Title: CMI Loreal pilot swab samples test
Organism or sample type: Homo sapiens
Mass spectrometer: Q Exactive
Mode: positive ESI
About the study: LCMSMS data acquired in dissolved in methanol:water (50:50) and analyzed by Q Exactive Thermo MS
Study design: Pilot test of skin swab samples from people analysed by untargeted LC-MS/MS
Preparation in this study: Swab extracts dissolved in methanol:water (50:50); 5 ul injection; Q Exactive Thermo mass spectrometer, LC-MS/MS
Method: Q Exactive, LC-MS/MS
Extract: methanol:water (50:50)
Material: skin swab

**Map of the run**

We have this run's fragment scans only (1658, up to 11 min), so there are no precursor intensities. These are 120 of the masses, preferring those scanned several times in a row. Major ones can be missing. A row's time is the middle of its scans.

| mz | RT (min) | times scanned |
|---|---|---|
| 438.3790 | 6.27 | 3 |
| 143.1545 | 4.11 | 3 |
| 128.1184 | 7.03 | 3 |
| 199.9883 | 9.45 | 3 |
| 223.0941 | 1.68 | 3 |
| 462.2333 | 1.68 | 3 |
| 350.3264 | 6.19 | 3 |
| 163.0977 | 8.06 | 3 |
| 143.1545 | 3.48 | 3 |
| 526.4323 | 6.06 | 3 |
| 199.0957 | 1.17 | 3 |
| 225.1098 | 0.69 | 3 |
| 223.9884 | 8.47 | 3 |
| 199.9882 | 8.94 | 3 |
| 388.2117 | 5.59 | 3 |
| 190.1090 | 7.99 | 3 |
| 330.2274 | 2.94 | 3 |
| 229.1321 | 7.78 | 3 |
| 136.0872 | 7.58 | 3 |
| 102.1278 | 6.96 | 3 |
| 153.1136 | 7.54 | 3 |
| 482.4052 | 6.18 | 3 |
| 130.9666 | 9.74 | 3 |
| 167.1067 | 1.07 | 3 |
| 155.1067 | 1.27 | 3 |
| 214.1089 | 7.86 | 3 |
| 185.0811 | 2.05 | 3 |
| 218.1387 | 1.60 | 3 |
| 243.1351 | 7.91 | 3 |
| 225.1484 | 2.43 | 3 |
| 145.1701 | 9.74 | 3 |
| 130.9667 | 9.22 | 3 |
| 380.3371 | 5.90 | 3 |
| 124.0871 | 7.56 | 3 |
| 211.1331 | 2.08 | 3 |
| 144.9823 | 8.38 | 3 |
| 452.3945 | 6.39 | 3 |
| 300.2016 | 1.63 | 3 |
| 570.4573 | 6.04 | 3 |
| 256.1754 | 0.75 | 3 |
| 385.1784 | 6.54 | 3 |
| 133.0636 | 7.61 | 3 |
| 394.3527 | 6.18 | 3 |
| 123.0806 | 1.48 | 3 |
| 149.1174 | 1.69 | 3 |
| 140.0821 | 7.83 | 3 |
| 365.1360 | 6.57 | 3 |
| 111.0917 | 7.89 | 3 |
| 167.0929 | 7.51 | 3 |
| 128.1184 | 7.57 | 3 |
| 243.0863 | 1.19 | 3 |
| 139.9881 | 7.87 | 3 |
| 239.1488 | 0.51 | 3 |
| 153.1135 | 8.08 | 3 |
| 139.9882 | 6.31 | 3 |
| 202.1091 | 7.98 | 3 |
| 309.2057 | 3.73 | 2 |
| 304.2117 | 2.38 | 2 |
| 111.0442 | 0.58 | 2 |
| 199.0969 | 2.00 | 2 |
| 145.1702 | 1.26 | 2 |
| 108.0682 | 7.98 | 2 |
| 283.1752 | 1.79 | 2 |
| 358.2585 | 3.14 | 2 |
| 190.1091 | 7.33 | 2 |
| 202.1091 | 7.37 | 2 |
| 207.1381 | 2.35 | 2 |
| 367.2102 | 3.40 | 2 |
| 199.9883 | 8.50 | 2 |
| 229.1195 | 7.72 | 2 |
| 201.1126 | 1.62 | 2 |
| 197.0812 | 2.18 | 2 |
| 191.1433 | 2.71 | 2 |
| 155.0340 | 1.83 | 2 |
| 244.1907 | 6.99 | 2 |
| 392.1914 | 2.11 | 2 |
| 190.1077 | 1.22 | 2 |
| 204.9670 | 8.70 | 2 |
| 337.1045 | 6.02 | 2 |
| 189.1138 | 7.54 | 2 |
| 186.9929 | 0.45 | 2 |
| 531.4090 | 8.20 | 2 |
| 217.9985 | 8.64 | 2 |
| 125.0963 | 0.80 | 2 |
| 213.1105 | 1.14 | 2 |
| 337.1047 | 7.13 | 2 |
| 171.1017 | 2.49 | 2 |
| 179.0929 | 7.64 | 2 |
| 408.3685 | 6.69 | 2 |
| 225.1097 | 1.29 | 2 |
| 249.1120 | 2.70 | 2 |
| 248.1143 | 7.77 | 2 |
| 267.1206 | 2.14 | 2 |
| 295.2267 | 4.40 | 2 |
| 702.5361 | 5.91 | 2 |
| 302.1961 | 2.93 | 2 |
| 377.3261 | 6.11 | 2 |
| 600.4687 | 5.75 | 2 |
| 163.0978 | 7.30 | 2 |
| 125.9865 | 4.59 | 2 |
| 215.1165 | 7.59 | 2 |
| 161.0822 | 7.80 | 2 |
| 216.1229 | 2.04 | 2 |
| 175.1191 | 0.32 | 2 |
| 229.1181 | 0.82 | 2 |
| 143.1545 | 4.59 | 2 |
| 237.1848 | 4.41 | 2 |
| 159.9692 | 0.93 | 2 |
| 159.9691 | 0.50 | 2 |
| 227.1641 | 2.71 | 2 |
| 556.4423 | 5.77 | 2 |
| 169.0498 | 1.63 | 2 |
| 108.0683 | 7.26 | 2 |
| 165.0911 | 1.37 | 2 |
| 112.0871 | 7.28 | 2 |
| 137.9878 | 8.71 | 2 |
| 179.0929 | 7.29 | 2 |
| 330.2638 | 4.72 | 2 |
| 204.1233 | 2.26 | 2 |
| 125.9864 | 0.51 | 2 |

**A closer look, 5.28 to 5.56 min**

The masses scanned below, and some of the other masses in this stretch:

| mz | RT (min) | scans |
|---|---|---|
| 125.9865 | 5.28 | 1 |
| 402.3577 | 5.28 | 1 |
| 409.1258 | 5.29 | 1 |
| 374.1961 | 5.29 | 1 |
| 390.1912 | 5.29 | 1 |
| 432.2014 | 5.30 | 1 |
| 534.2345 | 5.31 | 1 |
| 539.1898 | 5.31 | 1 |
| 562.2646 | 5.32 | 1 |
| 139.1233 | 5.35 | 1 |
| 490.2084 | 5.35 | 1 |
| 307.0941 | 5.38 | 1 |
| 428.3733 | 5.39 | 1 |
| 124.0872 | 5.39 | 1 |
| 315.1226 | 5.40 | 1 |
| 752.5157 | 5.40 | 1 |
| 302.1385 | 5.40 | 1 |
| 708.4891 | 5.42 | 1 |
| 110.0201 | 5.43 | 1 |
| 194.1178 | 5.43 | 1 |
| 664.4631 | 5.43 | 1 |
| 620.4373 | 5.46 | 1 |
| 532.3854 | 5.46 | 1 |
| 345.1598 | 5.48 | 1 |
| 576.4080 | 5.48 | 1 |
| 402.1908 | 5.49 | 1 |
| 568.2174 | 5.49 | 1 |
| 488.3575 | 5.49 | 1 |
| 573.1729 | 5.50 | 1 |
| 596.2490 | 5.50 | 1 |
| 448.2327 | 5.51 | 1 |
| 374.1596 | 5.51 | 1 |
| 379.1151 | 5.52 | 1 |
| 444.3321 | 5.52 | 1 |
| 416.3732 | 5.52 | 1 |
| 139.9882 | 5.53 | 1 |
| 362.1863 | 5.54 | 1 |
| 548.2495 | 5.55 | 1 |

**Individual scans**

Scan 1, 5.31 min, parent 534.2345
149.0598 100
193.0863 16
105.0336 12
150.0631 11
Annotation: Likely formula C27H32O10 ([M+NH4]+, ion C27H36NO10+). Class: Benzene and substituted derivatives.
Peaks: m/z 193.0863 C11H13O3+; m/z 149.0598 C9H9O2+; m/z 105.0336 C7H5O+
Structure candidates for C27H32O10 [M+NH4]+, most likely first: O=C(CCCC(=O)OCCOCCOC(=O)c1ccccc1)OCCOCCOC(=O)c1ccccc1 (in silico): 0.20; something else: 0.80

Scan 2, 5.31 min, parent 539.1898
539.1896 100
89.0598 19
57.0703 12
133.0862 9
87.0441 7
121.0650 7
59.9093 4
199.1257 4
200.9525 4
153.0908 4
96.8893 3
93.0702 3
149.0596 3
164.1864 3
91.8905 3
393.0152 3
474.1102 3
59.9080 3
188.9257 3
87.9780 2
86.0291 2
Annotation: Elutes with scan 1, and together they fit one molecule, C27H32O10, as [M+NH4]+ there and [M+Na]+ here. The ion is then C27H32NaO10+.
Peaks: m/z 539.1896 precursor; m/z 153.0908 C9H13O2+; m/z 149.0596 C9H9O2+; m/z 133.0862 C6H13O3+; m/z 121.0650 C8H9O+; m/z 93.0702 C7H9+; m/z 89.0598 C4H9O2+; m/z 87.0441 C4H7O2+; m/z 57.0703 C4H9+

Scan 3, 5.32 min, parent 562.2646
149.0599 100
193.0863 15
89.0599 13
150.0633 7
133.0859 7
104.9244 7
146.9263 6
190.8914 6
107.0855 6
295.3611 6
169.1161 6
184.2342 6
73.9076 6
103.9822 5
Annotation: Ion formula probably C29H40NO10+.
Peaks: m/z 193.0863 C11H13O3+; m/z 149.0599 C9H9O2+; m/z 133.0859 C6H13O3+; m/z 107.0855 C8H11+; m/z 89.0599 C4H9O2+

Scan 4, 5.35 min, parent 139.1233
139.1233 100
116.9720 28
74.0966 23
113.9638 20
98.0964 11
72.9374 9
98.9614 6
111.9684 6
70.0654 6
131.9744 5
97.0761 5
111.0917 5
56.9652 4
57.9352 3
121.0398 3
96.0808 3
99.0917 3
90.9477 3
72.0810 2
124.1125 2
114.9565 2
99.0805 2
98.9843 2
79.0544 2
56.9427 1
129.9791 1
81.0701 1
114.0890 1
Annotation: Ion formula probably C8H15N2+. This spectrum alone may not be enough to confirm it.

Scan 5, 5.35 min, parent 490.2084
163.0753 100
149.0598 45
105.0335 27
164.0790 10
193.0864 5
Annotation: No annotation.

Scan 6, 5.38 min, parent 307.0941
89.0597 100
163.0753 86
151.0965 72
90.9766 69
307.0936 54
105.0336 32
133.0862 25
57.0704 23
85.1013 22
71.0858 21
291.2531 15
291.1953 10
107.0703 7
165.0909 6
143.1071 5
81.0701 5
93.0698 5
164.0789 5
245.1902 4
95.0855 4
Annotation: Likely formula C17H16O4 ([M+Na]+, ion C17H16NaO4+).
Peaks: m/z 307.0936 precursor; m/z 165.0909 C10H13O2+; m/z 163.0753 C10H11O2+; m/z 105.0336 C7H5O+; m/z 95.0855 C7H11+; m/z 93.0698 C7H9+; m/z 81.0701 C6H9+; m/z 71.0858 C5H11+; m/z 57.0704 C4H9+

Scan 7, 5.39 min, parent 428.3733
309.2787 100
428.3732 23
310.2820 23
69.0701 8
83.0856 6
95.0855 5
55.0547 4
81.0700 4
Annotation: Ion formula C25H50NO4+; adduct and structure open.
Peaks: m/z 428.3732 precursor; m/z 309.2787 C20H37O2+; m/z 95.0855 C7H11+; m/z 83.0856 C6H11+; m/z 81.0700 C6H9+; m/z 69.0701 C5H9+; m/z 55.0547 C4H7+

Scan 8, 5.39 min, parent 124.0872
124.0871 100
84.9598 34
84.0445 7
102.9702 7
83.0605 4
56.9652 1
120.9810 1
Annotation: Ion formula probably C6H10N3+. This spectrum alone may not be enough to confirm it.

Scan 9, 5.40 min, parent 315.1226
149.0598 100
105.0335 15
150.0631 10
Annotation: Tentatively Diethylene glycol dibenzoate, O=C(OCCOCCOC(=O)c1ccccc1)c1ccccc1 (C18H18O5, [M+H]+).
Peaks: m/z 149.0598 C9H9O2+; m/z 105.0335 C7H5O+
Structure candidates for C18H18O5 [M+H]+, most likely first: Diethylene glycol dibenzoate, O=C(OCCOCCOC(=O)c1ccccc1)c1ccccc1: 0.56; something else: 0.44

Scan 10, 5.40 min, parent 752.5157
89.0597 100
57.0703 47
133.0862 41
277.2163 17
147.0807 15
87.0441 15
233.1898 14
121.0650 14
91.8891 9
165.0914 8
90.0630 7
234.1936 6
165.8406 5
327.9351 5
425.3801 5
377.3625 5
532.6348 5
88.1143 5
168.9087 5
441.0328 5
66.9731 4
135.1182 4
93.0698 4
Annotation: Likely CC(C)(C)CC(C)(C)c1ccc(OCCOCCOCCOCCOCCOCCOCCOCCOCCOCCOCCOCCO)cc1 (C38H70O13, [M+NH4]+). Class: Benzene and substituted derivatives.
Peaks: m/z 277.2163 C18H29O2+; m/z 233.1898 C16H25O+; m/z 165.0914 C10H13O2+; m/z 147.0807 C10H11O+; m/z 133.0862 C6H13O3+; m/z 121.0650 C8H9O+; m/z 93.0698 C7H9+; m/z 89.0597 C4H9O2+; m/z 87.0441 C4H7O2+; m/z 57.0703 C4H9+
Structure candidates for C38H70O13 [M+NH4]+, most likely first: CC(C)(C)CC(C)(C)c1ccc(OCCOCCOCCOCCOCCOCCOCCOCCOCCOCCOCCOCCO)cc1: 0.73; CCCCCCCCc1ccc(OCCOCCOCCOCCOCCOCCOCCOCCOCCOCCOCCOCCO)cc1: 0.04; something else: 0.23

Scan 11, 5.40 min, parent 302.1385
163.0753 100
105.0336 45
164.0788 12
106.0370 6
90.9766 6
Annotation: Elutes with scan 6, and together they fit one molecule, C17H16O4, as [M+Na]+ there and [M+NH4]+ here. Likely CC(COC(=O)c1ccccc1)OC(=O)c1ccccc1 (C17H16O4, [M+NH4]+). Class: Benzene and substituted derivatives.
Peaks: m/z 163.0753 C10H11O2+; m/z 105.0336 C7H5O+ benzoyl
Structure candidates for C17H16O4 [M+NH4]+, most likely first: CC(COC(=O)c1ccccc1)OC(=O)c1ccccc1: 0.77; something else: 0.23

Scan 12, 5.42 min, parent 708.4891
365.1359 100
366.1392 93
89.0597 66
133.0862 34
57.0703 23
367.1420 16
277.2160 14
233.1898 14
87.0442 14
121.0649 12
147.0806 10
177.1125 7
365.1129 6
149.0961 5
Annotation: Ion formula C36H70NO12+; adduct and structure open. Class: Benzene and substituted derivatives.
Peaks: m/z 366.1392 C14H24NO10+; m/z 277.2160 C18H29O2+; m/z 233.1898 C16H25O+; m/z 177.1125 C8H17O4+; m/z 149.0961 C10H13O+; m/z 147.0806 C10H11O+; m/z 133.0862 C6H13O3+; m/z 121.0649 C8H9O+; m/z 89.0597 C4H9O2+; m/z 87.0442 C4H7O2+; m/z 57.0703 C4H9+

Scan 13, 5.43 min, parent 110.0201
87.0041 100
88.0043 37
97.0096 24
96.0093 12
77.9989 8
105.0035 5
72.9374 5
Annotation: Likely inorganic or metal-containing ion.

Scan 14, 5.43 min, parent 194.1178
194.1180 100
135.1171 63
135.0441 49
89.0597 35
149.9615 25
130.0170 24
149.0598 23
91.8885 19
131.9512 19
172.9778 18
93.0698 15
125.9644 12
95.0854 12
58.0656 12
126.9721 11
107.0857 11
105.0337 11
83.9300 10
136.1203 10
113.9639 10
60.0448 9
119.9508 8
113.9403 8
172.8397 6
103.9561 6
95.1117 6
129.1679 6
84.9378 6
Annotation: Ion formula probably C11H16NO2+. This spectrum alone may not be enough to confirm it.
Peaks: m/z 194.1180 precursor; m/z 149.0598 C9H9O2+ (C2H7N lost); m/z 135.1171 C10H15+ (CHNO2 lost); m/z 135.0441 C8H7O2+ (C3H9N lost); m/z 107.0857 C8H11+ (C3H5NO2 lost); m/z 105.0337 C7H5O+ (C4H11NO lost); m/z 95.0854 C7H11+ (C4H5NO2 lost); m/z 93.0698 C7H9+; m/z 60.0448 C2H6NO+; m/z 58.0656 C3H8N+
Structure candidates, most likely first: (3-carboxyphenyl)methyl-trimethylazanium, C[N+](C)(C)Cc1cccc(C(=O)O)c1 as [M]+: 0.21; (4-carboxyphenyl)methyl-trimethylazanium, C[N+](C)(C)Cc1ccc(C(=O)O)cc1 as [M]+: 0.11; 1,3-Benzodioxolylbutanamine, CCC(N)Cc1ccc2c(c1)OCO2 as [M+H]+: 0.05; something else: 0.63

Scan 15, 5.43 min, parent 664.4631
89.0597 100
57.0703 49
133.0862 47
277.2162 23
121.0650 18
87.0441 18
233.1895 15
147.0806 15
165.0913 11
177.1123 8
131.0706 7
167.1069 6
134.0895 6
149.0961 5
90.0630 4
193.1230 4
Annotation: Likely formula C34H62O11 ([M+NH4]+, ion C34H66NO11+).
Peaks: m/z 277.2162 C18H29O2+; m/z 233.1895 C16H25O+; m/z 193.1230 C12H17O2+; m/z 177.1123 C8H17O4+; m/z 167.1069 C10H15O2+; m/z 165.0913 C10H13O2+; m/z 149.0961 C10H13O+; m/z 147.0806 C10H11O+; m/z 133.0862 C6H13O3+; m/z 131.0706 C6H11O3+; m/z 121.0650 C8H9O+; m/z 89.0597 C4H9O2+; m/z 87.0441 C4H7O2+; m/z 57.0703 C4H9+
Structure candidates for C34H62O11 [M+NH4]+, most likely first: Oxtoxynol-10, CC(C)(C)CC(C)(C)c1ccc(OCCOCCOCCOCCOCCOCCOCCOCCOCCOCCO)cc1: 0.48; CCCCCCCCc1ccc(OCCOCCOCCOCCOCCOCCOCCOCCOCCOCCO)cc1: 0.10; something else: 0.42

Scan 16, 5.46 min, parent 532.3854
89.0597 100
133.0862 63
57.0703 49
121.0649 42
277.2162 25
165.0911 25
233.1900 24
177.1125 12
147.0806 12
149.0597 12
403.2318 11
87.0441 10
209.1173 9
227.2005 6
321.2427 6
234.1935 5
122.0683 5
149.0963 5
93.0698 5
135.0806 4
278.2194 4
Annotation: Likely CC(C)(C)CC(C)(C)c1ccc(OCCOCCOCCOCCOCCOCCOCCO)cc1 (C28H50O8, [M+NH4]+). Class: Benzene and substituted derivatives.
Peaks: m/z 403.2318 C20H35O8+; m/z 277.2162 C18H29O2+; m/z 233.1900 C16H25O+; m/z 227.2005 C14H27O2+; m/z 209.1173 C12H17O3+; m/z 165.0911 C10H13O2+; m/z 149.0963 C10H13O+; m/z 149.0597 C9H9O2+; m/z 147.0806 C10H11O+; m/z 135.0806 C9H11O+; m/z 121.0649 C8H9O+; m/z 93.0698 C7H9+; m/z 87.0441 C4H7O2+; m/z 57.0703 C4H9+
Structure candidates for C28H50O8 [M+NH4]+, most likely first: CC(C)(C)CC(C)(C)c1ccc(OCCOCCOCCOCCOCCOCCOCCO)cc1: 0.77; something else: 0.23

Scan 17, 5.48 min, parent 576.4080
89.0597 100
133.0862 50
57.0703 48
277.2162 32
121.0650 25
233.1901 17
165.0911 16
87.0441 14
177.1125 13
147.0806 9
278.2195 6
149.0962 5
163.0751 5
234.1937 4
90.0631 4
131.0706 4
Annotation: Likely Anapoe-X-114, CC(C)(C)CC(C)(C)c1ccc(OCCOCCOCCOCCOCCOCCOCCOCCO)cc1 (C30H54O9, [M+NH4]+). Class: Benzene and substituted derivatives.
Peaks: m/z 277.2162 C18H29O2+; m/z 233.1901 C16H25O+; m/z 177.1125 C8H17O4+; m/z 165.0911 C10H13O2+; m/z 163.0751 C10H11O2+; m/z 149.0962 C10H13O+; m/z 147.0806 C10H11O+; m/z 133.0862 C6H13O3+; m/z 131.0706 C6H11O3+; m/z 121.0650 C8H9O+; m/z 89.0597 C4H9O2+; m/z 87.0441 C4H7O2+; m/z 57.0703 C4H9+
Structure candidates for C30H54O9 [M+NH4]+, most likely first: Anapoe-X-114, CC(C)(C)CC(C)(C)c1ccc(OCCOCCOCCOCCOCCOCCOCCOCCO)cc1: 0.71; something else: 0.29

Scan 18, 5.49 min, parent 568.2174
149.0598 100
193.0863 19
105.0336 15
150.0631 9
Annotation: Likely formula C30H30O10 ([M+NH4]+, ion C30H34NO10+).
Peaks: m/z 193.0863 C11H13O3+; m/z 149.0598 C9H9O2+; m/z 105.0336 C7H5O+
Structure candidates for C30H30O10 [M+NH4]+, most likely first: O=C(OCCOCCOC(=O)c1ccccc1C(=O)OCCOCCOC(=O)c1ccccc1)c1ccccc1 (in silico): 0.19; something else: 0.81

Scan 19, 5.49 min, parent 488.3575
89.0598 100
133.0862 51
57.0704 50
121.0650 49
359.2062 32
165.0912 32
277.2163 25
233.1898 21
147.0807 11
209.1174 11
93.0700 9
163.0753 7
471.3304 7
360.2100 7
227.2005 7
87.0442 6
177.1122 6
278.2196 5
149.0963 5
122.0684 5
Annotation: Likely CC(C)(C)CC(C)(C)c1ccc(OCCOCCOCCOCCOCCOCCO)cc1 (C26H46O7, [M+NH4]+). Class: Benzene and substituted derivatives.
Peaks: m/z 359.2062 C18H31O7+; m/z 233.1898 C16H25O+; m/z 227.2005 C14H27O2+; m/z 209.1174 C12H17O3+; m/z 165.0912 C10H13O2+; m/z 163.0753 C10H11O2+; m/z 149.0963 C10H13O+; m/z 147.0807 C10H11O+; m/z 121.0650 C8H9O+; m/z 93.0700 C7H9+; m/z 87.0442 C4H7O2+; m/z 57.0704 C4H9+
Structure candidates for C26H46O7 [M+NH4]+, most likely first: CC(C)(C)CC(C)(C)c1ccc(OCCOCCOCCOCCOCCOCCO)cc1: 0.77; something else: 0.23

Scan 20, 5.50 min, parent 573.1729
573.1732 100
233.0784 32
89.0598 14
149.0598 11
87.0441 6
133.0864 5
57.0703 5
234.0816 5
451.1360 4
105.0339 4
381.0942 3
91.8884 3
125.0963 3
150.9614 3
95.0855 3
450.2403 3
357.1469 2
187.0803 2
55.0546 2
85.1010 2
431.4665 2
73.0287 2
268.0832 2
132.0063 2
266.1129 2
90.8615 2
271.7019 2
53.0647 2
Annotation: Comes out with scan 18, and together they fit one molecule, C30H30O10, as [M+NH4]+ there and [M+Na]+ here. So this ion is probably C30H30NaO10+.
Peaks: m/z 573.1732 precursor; m/z 451.1360 C23H24NaO8+; m/z 381.0942 C19H18NaO7+; m/z 357.1469 C22H22NaO3+; m/z 233.0784 C11H14NaO4+; m/z 149.0598 C9H9O2+; m/z 133.0864 C6H13O3+; m/z 125.0963 C8H13O+; m/z 105.0339 C7H5O+; m/z 95.0855 C7H11+; m/z 89.0598 C4H9O2+; m/z 87.0441 C4H7O2+; m/z 85.1010 C6H13+; m/z 73.0287 C3H5O2+; m/z 57.0703 C4H9+; m/z 55.0546 C4H7+
Structure candidates for C30H30O10 [M+Na]+, most likely first: O=C(OCCOCCOC(=O)c1ccccc1C(=O)OCCOCCOC(=O)c1ccccc1)c1ccccc1 (in silico): 0.19; something else: 0.81

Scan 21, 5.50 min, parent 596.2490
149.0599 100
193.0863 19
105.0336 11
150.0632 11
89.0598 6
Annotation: Ion formula probably C32H38NO10+. This spectrum alone may not be enough to confirm it.
Peaks: m/z 193.0863 C11H13O3+; m/z 149.0599 C9H9O2+; m/z 105.0336 C7H5O+; m/z 89.0598 C4H9O2+

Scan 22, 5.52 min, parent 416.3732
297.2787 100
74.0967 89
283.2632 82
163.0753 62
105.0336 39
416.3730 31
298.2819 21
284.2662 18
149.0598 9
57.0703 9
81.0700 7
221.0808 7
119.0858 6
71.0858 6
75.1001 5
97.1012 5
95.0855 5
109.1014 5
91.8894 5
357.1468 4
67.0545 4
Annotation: Ion formula probably C24H50NO4+. Class: Fatty Acyls.
Peaks: m/z 416.3730 precursor; m/z 297.2787 C19H37O2+; m/z 283.2632 C18H35O2+; m/z 119.0858 C9H11+; m/z 109.1014 C8H13+; m/z 105.0336 C7H5O+; m/z 97.1012 C7H13+; m/z 95.0855 C7H11+; m/z 81.0700 C6H9+; m/z 74.0967 C4H12N+; m/z 71.0858 C5H11+; m/z 67.0545 C5H7+; m/z 57.0703 C4H9+

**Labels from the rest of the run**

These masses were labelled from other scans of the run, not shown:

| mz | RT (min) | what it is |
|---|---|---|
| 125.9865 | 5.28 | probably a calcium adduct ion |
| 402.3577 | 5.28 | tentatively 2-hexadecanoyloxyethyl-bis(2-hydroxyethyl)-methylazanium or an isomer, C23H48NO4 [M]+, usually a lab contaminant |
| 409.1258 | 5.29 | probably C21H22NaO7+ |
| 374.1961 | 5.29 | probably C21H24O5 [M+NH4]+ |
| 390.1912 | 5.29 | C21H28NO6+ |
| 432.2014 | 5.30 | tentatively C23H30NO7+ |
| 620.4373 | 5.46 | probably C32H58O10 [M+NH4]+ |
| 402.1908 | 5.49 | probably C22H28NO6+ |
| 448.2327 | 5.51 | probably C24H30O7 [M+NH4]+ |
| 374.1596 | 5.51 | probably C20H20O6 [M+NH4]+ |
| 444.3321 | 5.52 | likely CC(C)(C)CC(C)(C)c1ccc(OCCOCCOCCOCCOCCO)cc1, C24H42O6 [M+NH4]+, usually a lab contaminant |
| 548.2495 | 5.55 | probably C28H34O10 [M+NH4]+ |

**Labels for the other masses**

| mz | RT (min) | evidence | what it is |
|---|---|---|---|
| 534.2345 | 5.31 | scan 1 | probably C27H32O10 [M+NH4]+ |
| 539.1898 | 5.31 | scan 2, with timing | probably [M+Na]+ of the molecule that gives 534.2345 (C27H32O10) |
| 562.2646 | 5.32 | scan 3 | tentatively C29H40NO10+ |
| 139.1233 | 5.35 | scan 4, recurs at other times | tentatively C8H15N2+ (perhaps background, or a peak's tail) |
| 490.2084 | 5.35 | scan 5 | unknown |
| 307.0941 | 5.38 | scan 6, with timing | probably [M+Na]+ of the molecule that gives 302.1385 (likely CC(COC(=O)c1ccccc1)OC(=O)c1ccccc1), usually a lab contaminant |
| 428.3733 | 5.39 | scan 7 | C25H50NO4+ |
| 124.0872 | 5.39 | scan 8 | tentatively C6H10N3+ |
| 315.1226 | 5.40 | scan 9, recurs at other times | tentatively Diethylene glycol dibenzoate, C18H18O5 [M+H]+, usually a lab contaminant (perhaps background, or a peak's tail) |
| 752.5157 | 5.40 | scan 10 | likely CC(C)(C)CC(C)(C)c1ccc(OCCOCCOCCOCCOCCOCCOCCOCCOCCOCCOCCOCCO)cc1, C38H70O13 [M+NH4]+, usually a lab contaminant |
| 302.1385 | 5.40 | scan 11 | likely CC(COC(=O)c1ccccc1)OC(=O)c1ccccc1, C17H16O4 [M+NH4]+, usually a lab contaminant |
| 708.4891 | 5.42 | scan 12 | C36H70NO12+ |
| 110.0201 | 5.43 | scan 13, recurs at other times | probably an inorganic or metal-containing ion (perhaps background, or a peak's tail) |
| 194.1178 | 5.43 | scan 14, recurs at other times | tentatively C11H16NO2+ (perhaps background, or a peak's tail) |
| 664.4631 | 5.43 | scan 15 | probably C34H62O11 [M+NH4]+ |
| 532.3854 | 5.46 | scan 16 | likely CC(C)(C)CC(C)(C)c1ccc(OCCOCCOCCOCCOCCOCCOCCO)cc1, C28H50O8 [M+NH4]+, usually a lab contaminant |
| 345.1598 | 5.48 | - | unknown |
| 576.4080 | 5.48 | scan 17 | likely Anapoe-X-114, C30H54O9 [M+NH4]+, usually a lab contaminant |
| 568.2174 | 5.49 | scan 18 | probably C30H30O10 [M+NH4]+ |
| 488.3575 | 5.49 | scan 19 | likely CC(C)(C)CC(C)(C)c1ccc(OCCOCCOCCOCCOCCOCCO)cc1, C26H46O7 [M+NH4]+, usually a lab contaminant |
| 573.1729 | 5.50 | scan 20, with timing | probably [M+Na]+ of the molecule that gives 568.2174 (C30H30O10) |
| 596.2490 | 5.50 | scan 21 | tentatively C32H38NO10+ |
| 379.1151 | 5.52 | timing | probably [M+Na]+ of the molecule that gives 374.1596 (C20H20O6) |
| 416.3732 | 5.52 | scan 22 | tentatively C24H50NO4+ |
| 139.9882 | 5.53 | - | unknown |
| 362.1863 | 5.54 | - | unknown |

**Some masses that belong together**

- At 5.31 min, 2 masses probably come from one molecule, C27H32O10: 534.2345 [M+NH4]+ and 539.1898 [M+Na]+.
- At 5.40 min, 2 masses probably come from one molecule, likely CC(COC(=O)c1ccccc1)OC(=O)c1ccccc1 (C17H16O4), usually a lab contaminant: 302.1385 [M+NH4]+ and 307.0941 [M+Na]+.
- At 5.49 min, 2 masses probably come from one molecule, C30H30O10: 568.2174 [M+NH4]+ and 573.1729 [M+Na]+.
- At 5.51 min, 2 masses probably come from one molecule, C20H20O6: 374.1596 [M+NH4]+ and 379.1151 [M+Na]+.